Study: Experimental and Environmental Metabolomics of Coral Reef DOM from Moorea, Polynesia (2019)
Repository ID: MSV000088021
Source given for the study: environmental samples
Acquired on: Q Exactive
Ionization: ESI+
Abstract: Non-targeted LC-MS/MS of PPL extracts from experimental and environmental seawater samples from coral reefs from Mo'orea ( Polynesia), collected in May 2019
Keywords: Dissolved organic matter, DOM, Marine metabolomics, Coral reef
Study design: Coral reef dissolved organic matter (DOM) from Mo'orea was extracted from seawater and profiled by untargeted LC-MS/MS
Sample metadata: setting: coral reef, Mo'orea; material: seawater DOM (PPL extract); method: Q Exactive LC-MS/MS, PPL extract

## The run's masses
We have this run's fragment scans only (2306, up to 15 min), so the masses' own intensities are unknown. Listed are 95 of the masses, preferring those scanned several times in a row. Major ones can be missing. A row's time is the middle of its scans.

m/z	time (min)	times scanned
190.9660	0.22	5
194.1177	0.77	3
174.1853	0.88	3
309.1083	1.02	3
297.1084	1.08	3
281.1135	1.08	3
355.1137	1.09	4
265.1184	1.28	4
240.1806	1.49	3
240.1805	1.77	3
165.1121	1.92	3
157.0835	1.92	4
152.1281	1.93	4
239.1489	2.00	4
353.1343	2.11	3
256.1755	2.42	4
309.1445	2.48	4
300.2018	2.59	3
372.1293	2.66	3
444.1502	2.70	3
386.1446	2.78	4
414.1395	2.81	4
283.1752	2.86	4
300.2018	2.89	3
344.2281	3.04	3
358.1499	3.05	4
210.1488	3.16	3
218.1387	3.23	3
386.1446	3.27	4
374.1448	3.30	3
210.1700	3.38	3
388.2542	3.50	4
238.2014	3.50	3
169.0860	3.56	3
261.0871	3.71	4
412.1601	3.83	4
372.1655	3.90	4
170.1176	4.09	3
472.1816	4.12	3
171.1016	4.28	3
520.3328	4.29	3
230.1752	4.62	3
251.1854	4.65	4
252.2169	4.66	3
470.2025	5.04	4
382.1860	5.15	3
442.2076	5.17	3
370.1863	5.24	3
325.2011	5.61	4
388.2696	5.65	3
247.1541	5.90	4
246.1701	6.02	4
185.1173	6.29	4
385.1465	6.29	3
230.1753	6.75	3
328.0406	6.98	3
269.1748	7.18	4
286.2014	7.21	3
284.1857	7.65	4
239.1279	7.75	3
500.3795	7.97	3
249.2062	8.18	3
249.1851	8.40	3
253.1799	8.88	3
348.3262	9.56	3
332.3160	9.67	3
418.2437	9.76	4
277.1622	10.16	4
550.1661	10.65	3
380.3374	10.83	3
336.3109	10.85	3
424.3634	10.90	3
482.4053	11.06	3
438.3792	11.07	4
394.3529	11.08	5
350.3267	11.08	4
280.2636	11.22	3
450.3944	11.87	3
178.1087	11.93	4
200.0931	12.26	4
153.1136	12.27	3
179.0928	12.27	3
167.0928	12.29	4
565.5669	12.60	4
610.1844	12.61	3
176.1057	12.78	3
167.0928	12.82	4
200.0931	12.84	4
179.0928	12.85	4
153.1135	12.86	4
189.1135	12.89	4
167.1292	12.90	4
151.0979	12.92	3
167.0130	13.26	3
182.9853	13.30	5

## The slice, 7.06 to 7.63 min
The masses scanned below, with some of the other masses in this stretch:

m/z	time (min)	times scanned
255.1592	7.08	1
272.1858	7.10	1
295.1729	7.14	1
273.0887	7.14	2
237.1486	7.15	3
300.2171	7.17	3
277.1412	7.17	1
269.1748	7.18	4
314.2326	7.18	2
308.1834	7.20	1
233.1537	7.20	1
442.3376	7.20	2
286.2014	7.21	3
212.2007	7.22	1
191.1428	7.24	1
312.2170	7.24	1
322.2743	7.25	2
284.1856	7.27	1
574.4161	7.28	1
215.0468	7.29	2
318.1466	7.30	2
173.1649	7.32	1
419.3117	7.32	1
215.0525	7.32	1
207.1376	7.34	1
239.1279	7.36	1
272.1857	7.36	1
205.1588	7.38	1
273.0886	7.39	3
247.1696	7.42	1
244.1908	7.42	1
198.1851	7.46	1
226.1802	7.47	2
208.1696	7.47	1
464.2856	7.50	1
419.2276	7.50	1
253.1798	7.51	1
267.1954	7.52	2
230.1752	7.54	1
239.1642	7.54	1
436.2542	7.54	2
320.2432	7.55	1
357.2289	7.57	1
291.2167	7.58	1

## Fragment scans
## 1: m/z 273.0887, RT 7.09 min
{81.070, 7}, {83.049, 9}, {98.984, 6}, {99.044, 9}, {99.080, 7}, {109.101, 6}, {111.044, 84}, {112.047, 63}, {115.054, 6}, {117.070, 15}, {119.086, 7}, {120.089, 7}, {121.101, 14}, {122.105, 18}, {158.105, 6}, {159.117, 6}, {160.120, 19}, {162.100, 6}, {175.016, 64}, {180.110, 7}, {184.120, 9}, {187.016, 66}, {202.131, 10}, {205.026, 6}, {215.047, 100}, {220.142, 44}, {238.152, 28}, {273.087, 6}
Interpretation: Ion formula probably C12H18O5P+. A better scan would help confirm this. (p = 0.76).
Fragment ions: 273.087 C12H18O5P+ precursor; 215.047 C9H12O4P+ (C3H6O lost); 205.026 C7H10O5P+ (C5H8 lost); 187.016 C7H8O4P+ (C5H10O lost); 175.016 C6H8O4P+ (C6H10O lost); 121.101 C9H13+ (C3H5O5P lost); 119.086 C9H11+ (C3H7O5P lost); 117.070 C9H9+ (C3H9O5P lost); 115.054 C9H7+; 111.044 C6H7O2+ (C6H11O3P lost); 109.101 C8H13+ (C4H5O5P lost); 99.080 C6H11O+ (C6H7O4P lost); 99.044 C5H7O2+ (C7H11O3P lost); 98.984 H4O4P+ (C12H14O lost); 83.049 C5H7O+ (C7H11O4P lost); 81.070 C6H9+ (C6H9O5P lost)

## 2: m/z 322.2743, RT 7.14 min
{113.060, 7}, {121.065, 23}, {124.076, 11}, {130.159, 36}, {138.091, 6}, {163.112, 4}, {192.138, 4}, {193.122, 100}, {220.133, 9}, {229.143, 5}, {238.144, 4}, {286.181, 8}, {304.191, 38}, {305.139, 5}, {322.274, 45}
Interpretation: Likely formula C20H35NO2 ([M+H]+, ion C20H36NO2+). (p = 0.73).
Fragment ions: 322.274 C20H36NO2+ precursor; 193.122 C12H17O2+ (C8H19N lost); 192.138 C12H18NO+ (C8H18O lost); 163.112 C11H15O+ (C9H21NO lost); 138.091 C8H12NO+ (C12H24O lost); 130.159 C8H20N+ (C12H16O2 lost); 124.076 C7H10NO+ (C13H26O lost); 121.065 C8H9O+; 113.060 C6H9O2+

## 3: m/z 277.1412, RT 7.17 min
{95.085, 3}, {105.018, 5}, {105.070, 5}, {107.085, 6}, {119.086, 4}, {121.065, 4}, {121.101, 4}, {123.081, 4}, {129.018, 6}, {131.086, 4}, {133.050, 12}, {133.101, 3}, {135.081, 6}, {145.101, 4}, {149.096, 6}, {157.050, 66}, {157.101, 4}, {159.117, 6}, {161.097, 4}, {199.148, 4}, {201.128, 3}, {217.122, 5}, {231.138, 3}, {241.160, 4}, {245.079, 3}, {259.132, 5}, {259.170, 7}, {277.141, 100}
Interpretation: Likely formula C14H22O4 ([M+Na]+, ion C14H22NaO4+). (p = 0.75).
Fragment ions: 277.141 C14H22NaO4+ precursor; 217.122 C14H17O2+; 201.128 C14H17O+; 161.097 C11H13O+; 159.117 C12H15+; 157.101 C12H13+; 157.050 C7H9O4+ (C7H13Na lost); 149.096 C10H13O+ (C4H9NaO3 lost); 145.101 C11H13+; 135.081 C9H11O+ (C5H11NaO3 lost); 133.101 C10H13+ (C4H9NaO4 lost); 133.050 C5H9O4+ (C9H13Na lost); 131.086 C10H11+; 129.018 C5H5O4+ (C9H17Na lost); 123.081 C8H11O+ (C6H11NaO3 lost); 121.101 C9H13+ (C5H9NaO4 lost); 121.065 C8H9O+ (C6H13NaO3 lost); 119.086 C9H11+ (C5H11NaO4 lost); 107.085 C8H11+ (C6H11NaO4 lost); 105.070 C8H9+ (C6H13NaO4 lost); 105.018 C3H5O4+ (C11H17Na lost); 95.085 C7H11+ (C7H11NaO4 lost)

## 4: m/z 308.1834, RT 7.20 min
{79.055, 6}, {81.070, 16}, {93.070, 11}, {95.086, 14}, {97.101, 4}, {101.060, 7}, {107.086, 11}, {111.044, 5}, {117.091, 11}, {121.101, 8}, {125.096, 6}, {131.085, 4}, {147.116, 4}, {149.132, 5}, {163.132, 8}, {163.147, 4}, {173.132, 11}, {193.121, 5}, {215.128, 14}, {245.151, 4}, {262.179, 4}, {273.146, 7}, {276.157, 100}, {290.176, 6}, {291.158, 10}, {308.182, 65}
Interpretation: Ion formula probably C15H27NNaO4+. (p = 0.57).
Fragment ions: 308.182 C15H27NNaO4+ precursor; 276.157 C14H23NNaO3+ (CH4O lost); 245.151 C14H22NaO2+ (CH5NO2 lost); 215.128 C11H19O4+ (C4H8NNa lost); 173.132 C13H17+; 149.132 C11H17+ (C4H10NNaO4 lost); 131.085 C10H11+; 125.096 C8H13O+ (C7H14NNaO3 lost); 121.101 C9H13+ (C6H14NNaO4 lost); 117.091 C6H13O2+ (C9H14NNaO2 lost); 111.044 C6H7O2+ (C9H20NNaO2 lost); 107.086 C8H11+; 101.060 C5H9O2+; 97.101 C7H13+; 95.086 C7H11+; 93.070 C7H9+; 81.070 C6H9+; 79.055 C6H7+

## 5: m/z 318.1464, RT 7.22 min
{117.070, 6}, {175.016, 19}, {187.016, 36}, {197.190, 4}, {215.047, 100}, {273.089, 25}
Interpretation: Ion formula probably C16H25KNO3+. Another ion of the same compound would help confirm this. (p = 0.55).
Fragment ions: 273.089 C14H18KO3+ (C2H7N lost); 215.047 C11H12KO2+ (C5H13NO lost); 197.190 C13H25O+ (C3KNO2 lost); 187.016 C9H8KO2+ (C7H17NO lost); 175.016 C8H8KO2+ (C8H17NO lost); 117.070 C9H9+

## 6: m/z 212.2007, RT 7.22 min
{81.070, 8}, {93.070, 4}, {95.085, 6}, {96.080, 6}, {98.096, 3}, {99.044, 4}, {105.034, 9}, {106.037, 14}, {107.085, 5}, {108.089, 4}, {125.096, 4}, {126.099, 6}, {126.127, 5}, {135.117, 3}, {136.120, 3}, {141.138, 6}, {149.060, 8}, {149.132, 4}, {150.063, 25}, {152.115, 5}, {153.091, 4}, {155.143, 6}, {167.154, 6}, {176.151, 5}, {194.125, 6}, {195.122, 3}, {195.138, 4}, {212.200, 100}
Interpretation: Ion formula probably C13H26NO+.

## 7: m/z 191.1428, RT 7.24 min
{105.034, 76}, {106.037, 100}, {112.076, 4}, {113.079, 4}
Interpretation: Ion formula probably C13H19O+. A better scan would help confirm this.

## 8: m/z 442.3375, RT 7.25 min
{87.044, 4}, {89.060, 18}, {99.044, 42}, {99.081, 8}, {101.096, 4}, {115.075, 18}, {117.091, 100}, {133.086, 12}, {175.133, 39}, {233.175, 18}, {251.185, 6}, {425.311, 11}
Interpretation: Likely PPG (7), CC(O)COC(C)COC(C)COC(C)COC(C)COC(C)COC(C)CO or a close isomer (C21H44O8, [M+NH4]+). (p = 0.76). Likely class: Organooxygen compounds.
Fragment ions: 425.311 C21H45O8+ (NH3 lost); 251.185 C12H27O5+ (C9H21NO3 lost); 233.175 C12H25O4+; 175.133 C9H19O3+; 133.086 C6H13O3+; 117.091 C6H13O2+; 115.075 C6H11O2+; 101.096 C6H13O+; 99.081 C6H11O+; 99.044 C5H7O2+; 89.060 C4H9O2+; 87.044 C4H7O2+
Structure candidates for C21H44O8 [M+NH4]+, most likely first: PPG (7), CC(O)COC(C)COC(C)COC(C)COC(C)COC(C)COC(C)CO 0.42; OCCCOCCCOCCCOCCCOCCCOCCCOCCCO 0.10; CC(O)COCC(C)OCC(C)OCC(C)OCC(C)OCC(C)OCC(C)O 0.07; other 0.41

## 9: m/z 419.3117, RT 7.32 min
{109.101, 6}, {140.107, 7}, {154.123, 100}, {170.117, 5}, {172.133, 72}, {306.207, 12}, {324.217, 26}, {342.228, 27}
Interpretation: Ion formula probably C21H43N2O6+. (p = 0.75).
Fragment ions: 342.228 C18H32NO5+; 324.217 C18H30NO4+; 306.207 C18H28NO3+; 172.133 C9H18NO2+; 170.117 C9H16NO2+; 154.123 C9H16NO+; 140.107 C8H14NO+; 109.101 C8H13+

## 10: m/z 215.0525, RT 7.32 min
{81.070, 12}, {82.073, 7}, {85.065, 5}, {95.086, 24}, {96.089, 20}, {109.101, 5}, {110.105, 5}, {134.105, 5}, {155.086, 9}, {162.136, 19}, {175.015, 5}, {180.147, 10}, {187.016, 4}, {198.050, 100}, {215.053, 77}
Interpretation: Likely formula C13H10OS ([M+H]+, ion C13H11OS+). (p = 0.70).
Fragment ions: 215.053 C13H11OS+ precursor; 198.050 C13H10S+•; 155.086 C12H11+ (COS lost)
Structure candidates for C13H10OS [M+H]+, most likely first: 9H-thioxanthene 10-oxide, O=S1c2ccccc2Cc2ccccc21 0.22; 1-methyldibenzothiophene 5-oxide, Cc1cccc2c1-c1ccccc1S2=O 0.04; other 0.74

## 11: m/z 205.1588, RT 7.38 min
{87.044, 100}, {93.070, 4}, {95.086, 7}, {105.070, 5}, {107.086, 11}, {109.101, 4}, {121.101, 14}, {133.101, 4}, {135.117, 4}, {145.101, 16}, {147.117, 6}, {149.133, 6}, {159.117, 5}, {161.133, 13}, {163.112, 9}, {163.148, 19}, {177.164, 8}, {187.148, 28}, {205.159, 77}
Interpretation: Composition C14H21O+; not identified further. (p = 1.00).
Fragment ions: 205.159 C14H21O+ precursor; 187.148 C14H19+ (H2O lost); 177.164 C13H21+ (CO lost); 163.148 C12H19+ (C2H2O lost); 163.112 C11H15O+ (C3H6 lost); 161.133 C12H17+ (C2H4O lost); 159.117 C12H15+ (C2H6O lost); 149.133 C11H17+ (C3H4O lost); 147.117 C11H15+ (C3H6O lost); 145.101 C11H13+ (C3H8O lost); 135.117 C10H15+ (C4H6O lost); 133.101 C10H13+ (C4H8O lost); 121.101 C9H13+ (C5H8O lost); 109.101 C8H13+ (C6H8O lost); 107.086 C8H11+ (C6H10O lost); 105.070 C8H9+ (C6H12O lost); 95.086 C7H11+ (C7H10O lost); 93.070 C7H9+ (C7H12O lost)

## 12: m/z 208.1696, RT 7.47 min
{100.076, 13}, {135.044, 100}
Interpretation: Ion formula probably C13H22NO+.

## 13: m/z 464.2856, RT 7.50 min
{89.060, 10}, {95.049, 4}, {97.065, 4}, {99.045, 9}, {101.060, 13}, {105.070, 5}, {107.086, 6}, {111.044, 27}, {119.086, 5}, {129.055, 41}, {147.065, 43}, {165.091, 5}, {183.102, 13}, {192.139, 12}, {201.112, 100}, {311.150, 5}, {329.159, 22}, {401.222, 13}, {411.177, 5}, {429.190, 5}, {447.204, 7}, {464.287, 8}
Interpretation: Likely formula C22H38O9 ([M+NH4]+, ion C22H42NO9+). (p = 0.86).
Fragment ions: 464.287 C22H42NO9+ precursor; 201.112 C10H17O4+; 192.139 C12H18NO+; 183.102 C10H15O3+; 165.091 C10H13O2+; 147.065 C6H11O4+; 129.055 C6H9O3+; 119.086 C9H11+; 111.044 C6H7O2+; 107.086 C8H11+; 105.070 C8H9+; 101.060 C5H9O2+; 99.045 C5H7O2+; 97.065 C6H9O+; 95.049 C6H7O+; 89.060 C4H9O2+

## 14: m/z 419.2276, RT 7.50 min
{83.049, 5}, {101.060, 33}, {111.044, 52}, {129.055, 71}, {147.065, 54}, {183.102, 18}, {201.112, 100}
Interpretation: C20H34O9, [M+H]+: (AA-BD)2 linear or an isomer (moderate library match). C(CCCC(=O)OCCCCOC(=O)CCCCC(=O)O)C(=O)OCCCCO.
Fragment ions: 201.112 C10H17O4+; 183.102 C10H15O3+; 147.065 C6H11O4+; 129.055 C6H9O3+; 111.044 C6H7O2+; 101.060 C5H9O2+; 83.049 C5H7O+

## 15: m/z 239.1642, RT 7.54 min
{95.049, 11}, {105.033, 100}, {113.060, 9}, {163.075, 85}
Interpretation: Likely formula C14H22O3 ([M+H]+, ion C14H23O3+). (p = 0.84).
Fragment ions: 113.060 C6H9O2+ (C8H14O lost); 105.033 C7H5O+; 95.049 C6H7O+ (C8H16O2 lost)

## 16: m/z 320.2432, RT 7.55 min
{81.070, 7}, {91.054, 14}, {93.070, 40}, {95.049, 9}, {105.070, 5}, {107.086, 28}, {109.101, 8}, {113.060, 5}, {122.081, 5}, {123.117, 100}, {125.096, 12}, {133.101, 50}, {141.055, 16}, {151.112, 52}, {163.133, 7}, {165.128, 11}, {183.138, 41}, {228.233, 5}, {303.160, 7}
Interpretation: Likely formula C16H30O5 ([M+NH4]+, ion C16H34NO5+). (p = 0.88).
Fragment ions: 228.233 C14H30NO+ (C2H4O4 lost); 165.128 C11H17O+; 163.133 C8H19O3+ (C8H15NO2 lost); 151.112 C10H15O+; 141.055 C7H9O3+; 133.101 C10H13+; 125.096 C8H13O+; 123.117 C9H15+; 113.060 C6H9O2+; 109.101 C8H13+; 107.086 C8H11+; 105.070 C8H9+; 95.049 C6H7O+; 93.070 C7H9+; 91.054 C7H7+; 81.070 C6H9+

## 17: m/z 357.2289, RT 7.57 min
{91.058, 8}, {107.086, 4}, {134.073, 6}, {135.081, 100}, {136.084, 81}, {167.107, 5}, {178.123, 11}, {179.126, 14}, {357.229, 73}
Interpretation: Ion formula probably C20H29N4O2+. (p = 0.54).
Fragment ions: 357.229 C20H29N4O2+ precursor; 178.123 C11H16NO+ (C9H13N3O lost); 167.107 C10H15O2+ (C10H14N4 lost); 135.081 C9H11O+; 107.086 C8H11+

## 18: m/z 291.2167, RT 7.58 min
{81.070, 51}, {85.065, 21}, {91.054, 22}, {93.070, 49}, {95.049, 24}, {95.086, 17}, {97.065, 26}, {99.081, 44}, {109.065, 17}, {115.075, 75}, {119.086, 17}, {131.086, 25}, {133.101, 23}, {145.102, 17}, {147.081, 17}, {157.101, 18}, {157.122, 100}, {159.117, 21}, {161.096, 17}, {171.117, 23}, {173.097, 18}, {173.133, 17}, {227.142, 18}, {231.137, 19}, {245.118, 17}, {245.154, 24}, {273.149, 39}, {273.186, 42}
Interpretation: Likely formula C15H30O5 ([M+H]+, ion C15H31O5+). (p = 0.82).
Fragment ions: 173.133 C13H17+; 159.117 C12H15+; 157.122 C9H17O2+ (C6H14O3 lost); 157.101 C12H13+; 147.081 C10H11O+; 145.102 C11H13+; 133.101 C10H13+; 131.086 C10H11+; 119.086 C9H11+; 115.075 C6H11O2+ (C9H20O3 lost); 109.065 C7H9O+; 99.081 C6H11O+ (C9H20O4 lost); 97.065 C6H9O+; 95.086 C7H11+; 95.049 C6H7O+; 93.070 C7H9+; 91.054 C7H7+; 85.065 C5H9O+; 81.070 C6H9+

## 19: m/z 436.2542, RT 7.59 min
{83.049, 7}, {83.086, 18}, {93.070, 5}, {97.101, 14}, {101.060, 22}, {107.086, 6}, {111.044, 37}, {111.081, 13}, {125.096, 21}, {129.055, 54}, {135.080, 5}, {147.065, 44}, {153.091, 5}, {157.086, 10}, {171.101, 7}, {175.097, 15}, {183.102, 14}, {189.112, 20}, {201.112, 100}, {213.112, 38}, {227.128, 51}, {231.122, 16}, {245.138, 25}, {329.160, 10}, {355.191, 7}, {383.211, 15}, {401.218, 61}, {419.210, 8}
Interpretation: Elutes with scan 14, and together they fit one molecule, C20H34O9, as [M+H]+ there and [M+NH4]+ here. Tentatively (AA-BD)2 linear, O=C(O)CCCCC(=O)OCCCCOC(=O)CCCCC(=O)OCCCCO (C20H34O9, [M+NH4]+). (p = 0.59).
Fragment ions: 401.218 C20H33O8+ (H2O + NH3 lost); 245.138 C12H21O5+ (C8H17NO4 lost); 231.122 C11H19O5+; 227.128 C12H19O4+; 213.112 C11H17O4+; 201.112 C10H17O4+; 189.112 C9H17O4+; 183.102 C10H15O3+; 175.097 C8H15O4+; 171.101 C9H15O3+; 157.086 C8H13O3+; 153.091 C9H13O2+; 147.065 C6H11O4+; 135.080 C9H11O+; 129.055 C6H9O3+; 125.096 C8H13O+; 111.081 C7H11O+; 111.044 C6H7O2+; 107.086 C8H11+; 101.060 C5H9O2+; 97.101 C7H13+; 93.070 C7H9+; 83.086 C6H11+; 83.049 C5H7O+
Structure candidates for C20H34O9 [M+NH4]+, most likely first: (AA-BD)2 linear, O=C(O)CCCCC(=O)OCCCCOC(=O)CCCCC(=O)OCCCCO 0.59; other 0.41

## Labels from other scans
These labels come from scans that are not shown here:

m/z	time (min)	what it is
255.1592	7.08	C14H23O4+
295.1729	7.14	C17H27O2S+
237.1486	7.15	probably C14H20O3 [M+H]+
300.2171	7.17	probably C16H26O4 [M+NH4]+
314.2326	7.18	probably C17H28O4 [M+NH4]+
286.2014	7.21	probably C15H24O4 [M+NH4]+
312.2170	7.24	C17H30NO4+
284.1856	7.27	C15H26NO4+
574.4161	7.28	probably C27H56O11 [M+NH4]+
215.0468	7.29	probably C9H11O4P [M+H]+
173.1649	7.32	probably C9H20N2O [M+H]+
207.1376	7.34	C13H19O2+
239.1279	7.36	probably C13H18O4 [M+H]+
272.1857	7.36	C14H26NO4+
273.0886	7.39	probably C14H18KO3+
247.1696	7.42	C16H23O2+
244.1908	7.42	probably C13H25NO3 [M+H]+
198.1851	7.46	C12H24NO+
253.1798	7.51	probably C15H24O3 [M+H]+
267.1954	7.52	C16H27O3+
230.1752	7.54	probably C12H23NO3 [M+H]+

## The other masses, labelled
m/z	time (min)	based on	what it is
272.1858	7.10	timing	probably [M+NH4]+ of the molecule that gives 277.1412 (C14H22O4)
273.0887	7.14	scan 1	tentatively C12H18O5P+
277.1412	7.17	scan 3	probably C14H22O4 [M+Na]+
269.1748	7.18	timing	probably [M+H]+ of the molecule that gives 286.2014 (C15H24O4)
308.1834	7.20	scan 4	tentatively C15H27NNaO4+
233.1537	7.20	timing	probably [M+H-2H2O]+ of the molecule that gives 286.2014 (C15H24O4)
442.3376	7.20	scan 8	likely PPG (7) or an isomer, C21H44O8 [M+NH4]+, usually a lab contaminant
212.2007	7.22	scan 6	tentatively C13H26NO+
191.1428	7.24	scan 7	tentatively C13H19O+
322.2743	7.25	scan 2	probably C20H35NO2 [M+H]+
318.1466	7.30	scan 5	tentatively C16H25KNO3+
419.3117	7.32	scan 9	tentatively C21H43N2O6+
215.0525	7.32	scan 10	probably C13H10OS [M+H]+
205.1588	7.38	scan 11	C14H21O+
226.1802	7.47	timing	probably [M+H-H2O]+ of the molecule that gives 244.1908 (C13H25NO3)
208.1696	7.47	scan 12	tentatively C13H22NO+
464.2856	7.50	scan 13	probably C22H38O9 [M+NH4]+
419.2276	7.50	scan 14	tentatively (AA-BD)2 linear or an isomer, C20H34O9 [M+H]+, usually a lab contaminant
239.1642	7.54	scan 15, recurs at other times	probably C14H22O3 [M+H]+ (perhaps background, or a peak's tail)
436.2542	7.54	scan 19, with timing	probably [M+NH4]+ of the molecule that gives 419.2276 (tentatively (AA-BD)2 linear or an isomer), usually a lab contaminant
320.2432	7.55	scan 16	probably C16H30O5 [M+NH4]+
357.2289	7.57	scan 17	tentatively C20H29N4O2+
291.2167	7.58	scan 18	probably C15H30O5 [M+H]+

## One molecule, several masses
- At 7.17 min, 2 masses probably come from one molecule, C14H22O4: 277.1412 [M+Na]+ and 272.1858 [M+NH4]+.
- At 7.21 min, 3 masses probably come from one molecule, C15H24O4: 286.2014 [M+NH4]+, 269.1748 [M+H]+ and 233.1537 [M+H-2H2O]+.
- At 7.42 min, 2 masses probably come from one molecule, C13H25NO3: 244.1908 [M+H]+ and 226.1802 [M+H-H2O]+.
- At 7.50 min, 2 masses probably come from one molecule, tentatively (AA-BD)2 linear or an isomer (C20H34O9), usually a lab contaminant: 419.2276 [M+H]+ and 436.2542 [M+NH4]+.